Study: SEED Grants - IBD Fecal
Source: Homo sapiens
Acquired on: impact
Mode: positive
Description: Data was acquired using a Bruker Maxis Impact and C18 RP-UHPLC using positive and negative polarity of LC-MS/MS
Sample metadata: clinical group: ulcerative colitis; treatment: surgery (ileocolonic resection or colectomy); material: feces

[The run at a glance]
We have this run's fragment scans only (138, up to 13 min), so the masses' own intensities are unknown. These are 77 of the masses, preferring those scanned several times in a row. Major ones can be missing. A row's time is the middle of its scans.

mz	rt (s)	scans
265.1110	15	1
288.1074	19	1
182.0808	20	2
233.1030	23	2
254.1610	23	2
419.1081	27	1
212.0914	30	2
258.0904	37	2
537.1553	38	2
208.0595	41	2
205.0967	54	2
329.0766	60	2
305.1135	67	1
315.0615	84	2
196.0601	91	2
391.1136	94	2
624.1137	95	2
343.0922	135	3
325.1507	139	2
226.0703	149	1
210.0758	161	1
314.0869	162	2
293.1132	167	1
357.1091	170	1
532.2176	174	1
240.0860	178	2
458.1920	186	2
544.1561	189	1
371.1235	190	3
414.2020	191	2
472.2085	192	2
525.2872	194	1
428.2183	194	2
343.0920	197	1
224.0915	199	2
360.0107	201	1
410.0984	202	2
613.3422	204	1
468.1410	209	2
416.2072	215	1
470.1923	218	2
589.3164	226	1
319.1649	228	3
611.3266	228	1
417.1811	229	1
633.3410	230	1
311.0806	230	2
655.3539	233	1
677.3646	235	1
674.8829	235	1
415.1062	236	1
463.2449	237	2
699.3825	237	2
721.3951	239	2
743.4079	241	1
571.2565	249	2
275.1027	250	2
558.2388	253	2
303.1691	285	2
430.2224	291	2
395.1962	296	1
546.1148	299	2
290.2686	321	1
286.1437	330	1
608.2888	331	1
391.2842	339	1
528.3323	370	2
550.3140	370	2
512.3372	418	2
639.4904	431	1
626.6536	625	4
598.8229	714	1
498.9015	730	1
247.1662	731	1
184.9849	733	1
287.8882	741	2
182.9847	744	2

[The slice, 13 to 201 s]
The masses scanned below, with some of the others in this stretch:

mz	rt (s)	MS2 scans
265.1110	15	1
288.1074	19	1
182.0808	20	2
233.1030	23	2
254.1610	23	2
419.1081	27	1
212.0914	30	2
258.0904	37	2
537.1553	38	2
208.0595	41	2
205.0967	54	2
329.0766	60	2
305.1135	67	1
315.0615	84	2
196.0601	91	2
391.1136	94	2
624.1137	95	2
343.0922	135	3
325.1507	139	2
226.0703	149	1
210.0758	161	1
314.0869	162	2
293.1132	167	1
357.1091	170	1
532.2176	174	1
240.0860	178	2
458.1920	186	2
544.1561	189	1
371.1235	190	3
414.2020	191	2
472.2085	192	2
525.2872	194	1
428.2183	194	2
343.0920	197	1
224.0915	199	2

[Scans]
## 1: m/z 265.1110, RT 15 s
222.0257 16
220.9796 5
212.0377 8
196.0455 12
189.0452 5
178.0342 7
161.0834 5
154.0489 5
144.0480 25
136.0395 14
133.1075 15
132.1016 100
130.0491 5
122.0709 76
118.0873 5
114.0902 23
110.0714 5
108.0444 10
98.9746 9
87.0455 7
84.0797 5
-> Ion formula probably C12H17N4OS+. Estimated probability 0.57. Class: Diazines.
Peaks:
  84.0797 C5H10N+
  108.0444 C6H6NO+
  110.0714 C5H8N3+
  114.0902 C6H12NO+
  122.0709 C6H8N3+
  144.0480 C6H10NOS+

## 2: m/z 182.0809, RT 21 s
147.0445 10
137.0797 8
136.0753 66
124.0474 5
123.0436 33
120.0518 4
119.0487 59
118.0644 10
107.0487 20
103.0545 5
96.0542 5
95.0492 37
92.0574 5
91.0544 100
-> Putatively Tyrosine (C9H11NO3, [M+H]+): NC(Cc1ccc(O)cc1)C(=O)O.
Peaks:
  91.0544 C7H7+ benzyl/tropylium
  95.0492 C6H7O+ from *c1ccc(O)cc1
  103.0545 C8H7+
  107.0487 C7H7O+ hydroxybenzyl
  118.0644 C8H8N+
  119.0487 C8H7O+
  123.0436 C7H7O2+
  136.0753 C8H10NO+ tyrosine immonium
  147.0445 C9H7O2+

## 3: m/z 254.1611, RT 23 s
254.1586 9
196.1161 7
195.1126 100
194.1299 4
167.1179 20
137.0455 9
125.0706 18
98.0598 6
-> Composition C11H20N5O2+; not identified further. Estimated probability 1.00.
Peaks:
  98.0598 C5H8NO+
  125.0706 C6H9N2O+
  137.0455 C5H5N4O+
  167.1179 C9H15N2O+
  194.1299 C10H16N3O+
  195.1126 C10H15N2O2+
  254.1586 C11H20N5O2+ (precursor)

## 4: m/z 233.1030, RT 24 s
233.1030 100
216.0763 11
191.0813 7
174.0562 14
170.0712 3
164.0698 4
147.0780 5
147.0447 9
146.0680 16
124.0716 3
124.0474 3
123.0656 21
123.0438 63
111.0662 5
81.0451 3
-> Likely formula C11H12N4O2 ([M+H]+, ion C11H13N4O2+). Estimated probability 0.99.
Peaks:
  81.0451 C4H5N2+
  111.0662 C4H7N4+
  123.0438 C7H7O2+
  123.0656 C5H7N4+
  147.0447 C9H7O2+
  164.0698 C9H10NO2+
  170.0712 C10H8N3+
  191.0813 C10H11N2O2+
  216.0763 C11H10N3O2+
  233.1030 C11H13N4O2+ (precursor)
Candidates for C11H12N4O2 [M+H]+, with the chance of each:
  5-[(2,4-diaminopyrimidin-5-yl)methyl]benzene-1,3-diol, Nc1ncc(Cc2cc(O)cc(O)c2)c(N)n1 (0.46)
  4-[(2,4-diaminopyrimidin-5-yl)methyl]benzene-1,2-diol, Nc1ncc(Cc2ccc(O)c(O)c2)c(N)n1 (0.09)
  something else (0.45)

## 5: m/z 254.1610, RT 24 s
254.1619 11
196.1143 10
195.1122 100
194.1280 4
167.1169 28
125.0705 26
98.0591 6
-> Tentatively Verpacamide A, NC(N)=NCCCC1NC(=O)C2CCCN2C1=O or a related isomer (C11H19N5O2, [M+H]+). Estimated probability 0.68.
Peaks:
  98.0591 C5H8NO+
  125.0705 C6H9N2O+
  167.1169 C9H15N2O+
  194.1280 C10H16N3O+
  195.1122 C10H15N2O2+
  254.1619 C11H20N5O2+ (precursor)

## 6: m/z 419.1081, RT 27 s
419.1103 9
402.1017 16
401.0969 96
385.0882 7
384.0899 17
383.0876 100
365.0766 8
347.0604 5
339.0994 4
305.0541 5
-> Ion formula probably C19H19N2O9+. Estimated probability 0.67.
Peaks:
  305.0541 C17H9N2O4+
  339.0994 C18H15N2O5+
  365.0766 C19H13N2O6+
  383.0876 C19H15N2O7+
  401.0969 C19H17N2O8+
  419.1103 C19H19N2O9+ (precursor)

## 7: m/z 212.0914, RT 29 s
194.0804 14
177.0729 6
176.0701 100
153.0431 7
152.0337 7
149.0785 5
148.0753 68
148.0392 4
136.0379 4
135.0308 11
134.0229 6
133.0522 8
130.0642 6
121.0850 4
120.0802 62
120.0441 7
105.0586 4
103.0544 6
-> Likely formula C10H13NO4 ([M+H]+, ion C10H14NO4+). Estimated probability 1.00.
Peaks:
  103.0544 C8H7+
  120.0441 C7H6NO+
  120.0802 C8H10N+
  130.0642 C9H8N+
  134.0229 C7H4NO2+
  136.0379 C7H6NO2+
  148.0392 C8H6NO2+
  148.0753 C9H10NO+
  152.0337 C7H6NO3+
  176.0701 C10H10NO2+
  194.0804 C10H12NO3+
Candidates for C10H13NO4 [M+H]+, with the chance of each:
  CC(O)CNc1cc(C(=O)O)ccc1O (0.17)
  CC(O)CNc1c(O)cccc1C(=O)O (0.10)
  CC(O)CNc1ccc(O)c(C(=O)O)c1 (in silico) (0.07)
  something else (0.66)

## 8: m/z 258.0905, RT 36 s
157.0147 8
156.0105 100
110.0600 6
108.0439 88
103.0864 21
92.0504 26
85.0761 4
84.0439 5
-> Likely formula C10H15N3O3S ([M+H]+, ion C10H16N3O3S+). Estimated probability 0.90.
Peaks:
  84.0439 C4H6NO+
  85.0761 C4H9N2+
  92.0504 C6H6N+
  103.0864 C4H11N2O+
  108.0439 C6H6NO+
  110.0600 C6H8NO+
  156.0105 C6H6NO2S+

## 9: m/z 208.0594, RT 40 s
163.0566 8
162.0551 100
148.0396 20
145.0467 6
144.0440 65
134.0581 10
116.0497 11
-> Likely formula C10H9NO4 ([M+H]+, ion C10H10NO4+). Estimated probability 0.99.
Peaks:
  116.0497 C8H6N+
  144.0440 C9H6NO+
  148.0396 C8H6NO2+
  162.0551 C9H8NO2+
Candidates for C10H9NO4 [M+H]+, with the chance of each:
  2-(7-hydroxy-2-oxo-1,3-dihydroindol-3-yl)acetic acid, O=C(O)CC1C(=O)Nc2c(O)cccc21 (0.14)
  2-(6-hydroxy-2-oxo-1,3-dihydroindol-3-yl)acetic acid, O=C(O)CC1C(=O)Nc2cc(O)ccc21 (0.05)
  2-(5-hydroxy-2-oxo-1,3-dihydroindol-3-yl)acetic acid, O=C(O)CC1C(=O)Nc2ccc(O)cc21 (in silico) (0.03)
  something else (0.78)

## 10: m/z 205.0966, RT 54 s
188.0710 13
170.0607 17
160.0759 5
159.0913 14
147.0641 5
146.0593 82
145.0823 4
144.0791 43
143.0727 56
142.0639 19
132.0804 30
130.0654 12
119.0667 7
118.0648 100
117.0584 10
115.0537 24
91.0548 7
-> Putatively Tryptophan (C11H12N2O2, [M+H]+): NC(Cc1c[nH]c2ccccc12)C(=O)O.
Peaks:
  91.0548 C7H7+
  115.0537 C9H7+
  118.0648 C8H8N+ from *c1c[nH]c2ccccc12
  130.0654 C9H8N+ indolylmethyl (quinolinium)
  132.0804 C9H10N+ from *Cc1c[nH]c2ccccc12
  142.0639 C10H8N+
  144.0791 C10H10N+
  146.0593 C9H8NO+
  159.0913 C10H11N2+ tryptophan immonium
  170.0607 C11H8NO+
  188.0710 C11H10NO2+

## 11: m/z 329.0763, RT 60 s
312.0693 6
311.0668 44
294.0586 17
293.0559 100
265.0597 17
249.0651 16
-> Likely formula C16H12N2O6 ([M+H]+, ion C16H13N2O6+). Estimated probability 0.98.
Peaks:
  249.0651 C15H9N2O2+
  265.0597 C15H9N2O3+
  293.0559 C16H9N2O4+
  311.0668 C16H11N2O5+
Candidates for C16H12N2O6 [M+H]+, with the chance of each:
  Actinocin, Cc1c2oc3c(C)ccc(C(=O)O)c3nc-2c(C(=O)O)c(N)c1=O (0.11)
  something else (0.89)

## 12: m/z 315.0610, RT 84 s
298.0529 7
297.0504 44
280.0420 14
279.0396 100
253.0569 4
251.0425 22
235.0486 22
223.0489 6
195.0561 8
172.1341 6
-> Likely formula C15H10N2O6 ([M+H]+, ion C15H11N2O6+). Estimated probability 0.99.
Peaks:
  195.0561 C12H7N2O+
  223.0489 C13H7N2O2+
  297.0504 C15H9N2O5+

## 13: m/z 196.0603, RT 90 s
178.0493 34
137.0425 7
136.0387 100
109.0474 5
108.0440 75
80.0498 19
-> Composition C9H10NO4+; not identified further. Estimated probability 1.00.
Peaks:
  80.0498 C5H6N+
  108.0440 C6H6NO+
  136.0387 C7H6NO2+
  178.0493 C9H8NO3+

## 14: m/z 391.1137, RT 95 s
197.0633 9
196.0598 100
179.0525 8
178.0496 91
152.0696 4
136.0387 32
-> Composition C18H19N2O8+; not identified further. Estimated probability 1.00.
Peaks:
  136.0387 C7H6NO2+
  152.0696 C8H10NO2+
  178.0496 C9H8NO3+
  196.0598 C9H10NO4+

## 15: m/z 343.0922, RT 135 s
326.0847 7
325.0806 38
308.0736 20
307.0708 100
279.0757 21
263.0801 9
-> Likely formula C17H14N2O6 ([M+H]+, ion C17H15N2O6+). Estimated probability 0.86.
Peaks:
  263.0801 C16H11N2O2+
  279.0757 C16H11N2O3+
  307.0708 C17H11N2O4+
  325.0806 C17H13N2O5+

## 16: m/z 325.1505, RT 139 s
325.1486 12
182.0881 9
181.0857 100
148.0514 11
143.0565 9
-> Likely formula C14H20N4O5 ([M+H]+, ion C14H21N4O5+). Estimated probability 0.72.
Peaks:
  143.0565 C4H7N4O2+
  181.0857 C10H13O3+
  325.1486 C14H21N4O5+ (precursor)

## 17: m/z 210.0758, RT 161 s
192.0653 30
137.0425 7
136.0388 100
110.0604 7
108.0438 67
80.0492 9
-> Likely 2-hydroxy-5-(propanoylamino)benzoic acid, CCC(=O)Nc1ccc(O)c(C(=O)O)c1 (C10H11NO4, [M+H]+). Estimated probability 0.79.
Peaks:
  80.0492 C5H6N+
  108.0438 C6H6NO+
  110.0604 C6H8NO+
  136.0388 C7H6NO2+
  192.0653 C10H10NO3+
Candidates for C10H11NO4 [M+H]+, with the chance of each:
  2-hydroxy-5-(propanoylamino)benzoic acid, CCC(=O)Nc1ccc(O)c(C(=O)O)c1 (0.79)
  something else (0.21)

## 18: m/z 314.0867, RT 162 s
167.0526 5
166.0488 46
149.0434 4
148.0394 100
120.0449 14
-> Likely formula C13H15NO8 ([M+H]+, ion C13H16NO8+). Estimated probability 0.99.
Peaks:
  120.0449 C7H6NO+
  148.0394 C8H6NO2+
  166.0488 C8H8NO3+

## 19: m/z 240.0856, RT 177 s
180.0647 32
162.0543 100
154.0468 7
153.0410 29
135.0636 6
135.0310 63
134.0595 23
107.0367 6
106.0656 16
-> Likely formula C11H13NO5 ([M+H]+, ion C11H14NO5+). Estimated probability 1.00. Class: Carboxylic acids and derivatives.
Peaks:
  106.0656 C7H8N+
  134.0595 C8H8NO+
  162.0543 C9H8NO2+
  180.0647 C9H10NO3+

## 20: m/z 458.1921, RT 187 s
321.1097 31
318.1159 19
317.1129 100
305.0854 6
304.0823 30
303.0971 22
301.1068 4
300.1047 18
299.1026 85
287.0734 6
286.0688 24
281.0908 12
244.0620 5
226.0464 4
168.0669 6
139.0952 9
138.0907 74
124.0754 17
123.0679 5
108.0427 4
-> Ion formula probably C23H28N3O7+. Estimated probability 0.82.
Peaks:
  124.0754 C7H10NO+
  138.0907 C8H12NO+
  226.0464 C8H8N3O5+
  281.0908 C16H13N2O3+
  299.1026 C16H15N2O4+
  303.0971 C15H15N2O5+
  304.0823 C15H14NO6+
  317.1129 C16H17N2O5+

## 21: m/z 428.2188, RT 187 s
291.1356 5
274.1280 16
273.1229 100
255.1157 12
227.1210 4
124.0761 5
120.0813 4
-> Composition C23H30N3O5+; not identified further. Estimated probability 0.97.
Peaks:
  120.0813 C8H10N+
  124.0761 C7H10NO+
  255.1157 C20H15+
  273.1229 C15H17N2O3+

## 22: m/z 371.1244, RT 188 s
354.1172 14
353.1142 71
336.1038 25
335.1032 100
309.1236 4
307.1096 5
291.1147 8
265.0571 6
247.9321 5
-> Composition C19H19N2O6+; not identified further. Estimated probability 0.95.
Peaks:
  307.1096 C18H15N2O3+
  309.1236 C18H17N2O3+
  335.1032 C19H15N2O4+
  353.1142 C19H17N2O5+

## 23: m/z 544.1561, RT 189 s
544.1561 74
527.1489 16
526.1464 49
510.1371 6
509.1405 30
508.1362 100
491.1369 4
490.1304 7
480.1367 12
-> Neutral losses: H2O to 526.1464, 2 H2O to 508.1362, CH2O2 + H2O to 480.1367. Tentative formulas, best first: C25H26N3O11+, score 0.38. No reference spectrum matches.

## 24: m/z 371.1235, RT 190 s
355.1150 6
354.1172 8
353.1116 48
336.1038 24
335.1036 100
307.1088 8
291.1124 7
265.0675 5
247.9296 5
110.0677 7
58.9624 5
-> Composition C19H19N2O6+; not identified further. Estimated probability 0.95.
Peaks:
  291.1124 C18H15N2O2+
  307.1088 C18H15N2O3+
  335.1036 C19H15N2O4+
  353.1116 C19H17N2O5+

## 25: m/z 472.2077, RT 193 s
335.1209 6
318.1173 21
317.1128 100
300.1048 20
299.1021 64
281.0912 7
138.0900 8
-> Ion formula probably C24H30N3O7+. Estimated probability 0.51.
Peaks:
  138.0900 C8H12NO+
  281.0912 C16H13N2O3+
  299.1021 C16H15N2O4+
  317.1128 C16H17N2O5+
  335.1209 C16H19N2O6+

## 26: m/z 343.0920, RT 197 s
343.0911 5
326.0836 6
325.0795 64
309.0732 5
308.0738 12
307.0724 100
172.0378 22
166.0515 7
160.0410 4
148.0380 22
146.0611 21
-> Likely formula C17H14N2O6 ([M+H]+, ion C17H15N2O6+). Estimated probability 0.88.
Peaks:
  146.0611 C9H8NO+
  148.0380 C8H6NO2+
  172.0378 C10H6NO2+
  307.0724 C17H11N2O4+
  325.0795 C17H13N2O5+
  343.0911 C17H15N2O6+ (precursor)

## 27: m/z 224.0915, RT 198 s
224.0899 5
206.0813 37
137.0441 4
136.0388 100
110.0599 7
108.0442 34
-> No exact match. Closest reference: N-Acetyl Mesalazine, CC(=O)Nc1ccc(O)c(C(=O)O)c1 ([M+H]+ 196.0604), shifted by +28.0313 (+C2H4). Formula C11H13NO4, [M+H]+. The scaffold is a hypothesis.
Peaks:
  108.0442 C6H6NO+
  136.0388 C7H6NO2+
  206.0813 C11H12NO3+
  224.0899 C11H14NO4+ (precursor)

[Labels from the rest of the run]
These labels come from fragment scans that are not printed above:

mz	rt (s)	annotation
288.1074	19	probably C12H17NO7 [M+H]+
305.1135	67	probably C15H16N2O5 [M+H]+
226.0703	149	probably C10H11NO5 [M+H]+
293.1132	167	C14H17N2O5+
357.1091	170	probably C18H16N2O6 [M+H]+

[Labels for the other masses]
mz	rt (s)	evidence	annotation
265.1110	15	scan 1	tentatively C12H17N4OS+
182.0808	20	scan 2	putatively Tyrosine, C9H11NO3 [M+H]+
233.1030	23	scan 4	probably C11H12N4O2 [M+H]+
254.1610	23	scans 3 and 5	tentatively Verpacamide A or an isomer, C11H19N5O2 [M+H]+
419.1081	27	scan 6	tentatively C19H19N2O9+
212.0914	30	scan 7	probably C10H13NO4 [M+H]+
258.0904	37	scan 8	probably C10H15N3O3S [M+H]+
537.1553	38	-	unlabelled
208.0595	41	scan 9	probably C10H9NO4 [M+H]+
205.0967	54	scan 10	putatively Tryptophan, C11H12N2O2 [M+H]+
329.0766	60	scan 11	probably C16H12N2O6 [M+H]+
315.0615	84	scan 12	probably C15H10N2O6 [M+H]+
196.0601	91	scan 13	C9H10NO4+
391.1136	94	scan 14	C18H19N2O8+
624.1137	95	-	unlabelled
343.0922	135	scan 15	probably C17H14N2O6 [M+H]+
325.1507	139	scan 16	probably C14H20N4O5 [M+H]+
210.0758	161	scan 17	likely 2-hydroxy-5-(propanoylamino)benzoic acid, C10H11NO4 [M+H]+
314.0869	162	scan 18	probably C13H15NO8 [M+H]+
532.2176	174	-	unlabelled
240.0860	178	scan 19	probably C11H13NO5 [M+H]+
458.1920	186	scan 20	tentatively C23H28N3O7+
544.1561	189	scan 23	unlabelled
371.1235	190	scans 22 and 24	C19H19N2O6+
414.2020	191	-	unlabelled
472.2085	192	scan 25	tentatively C24H30N3O7+
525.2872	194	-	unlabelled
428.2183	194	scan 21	C23H30N3O5+
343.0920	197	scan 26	probably C17H14N2O6 [M+H]+
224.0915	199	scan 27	probably C11H13NO4 [M+H]+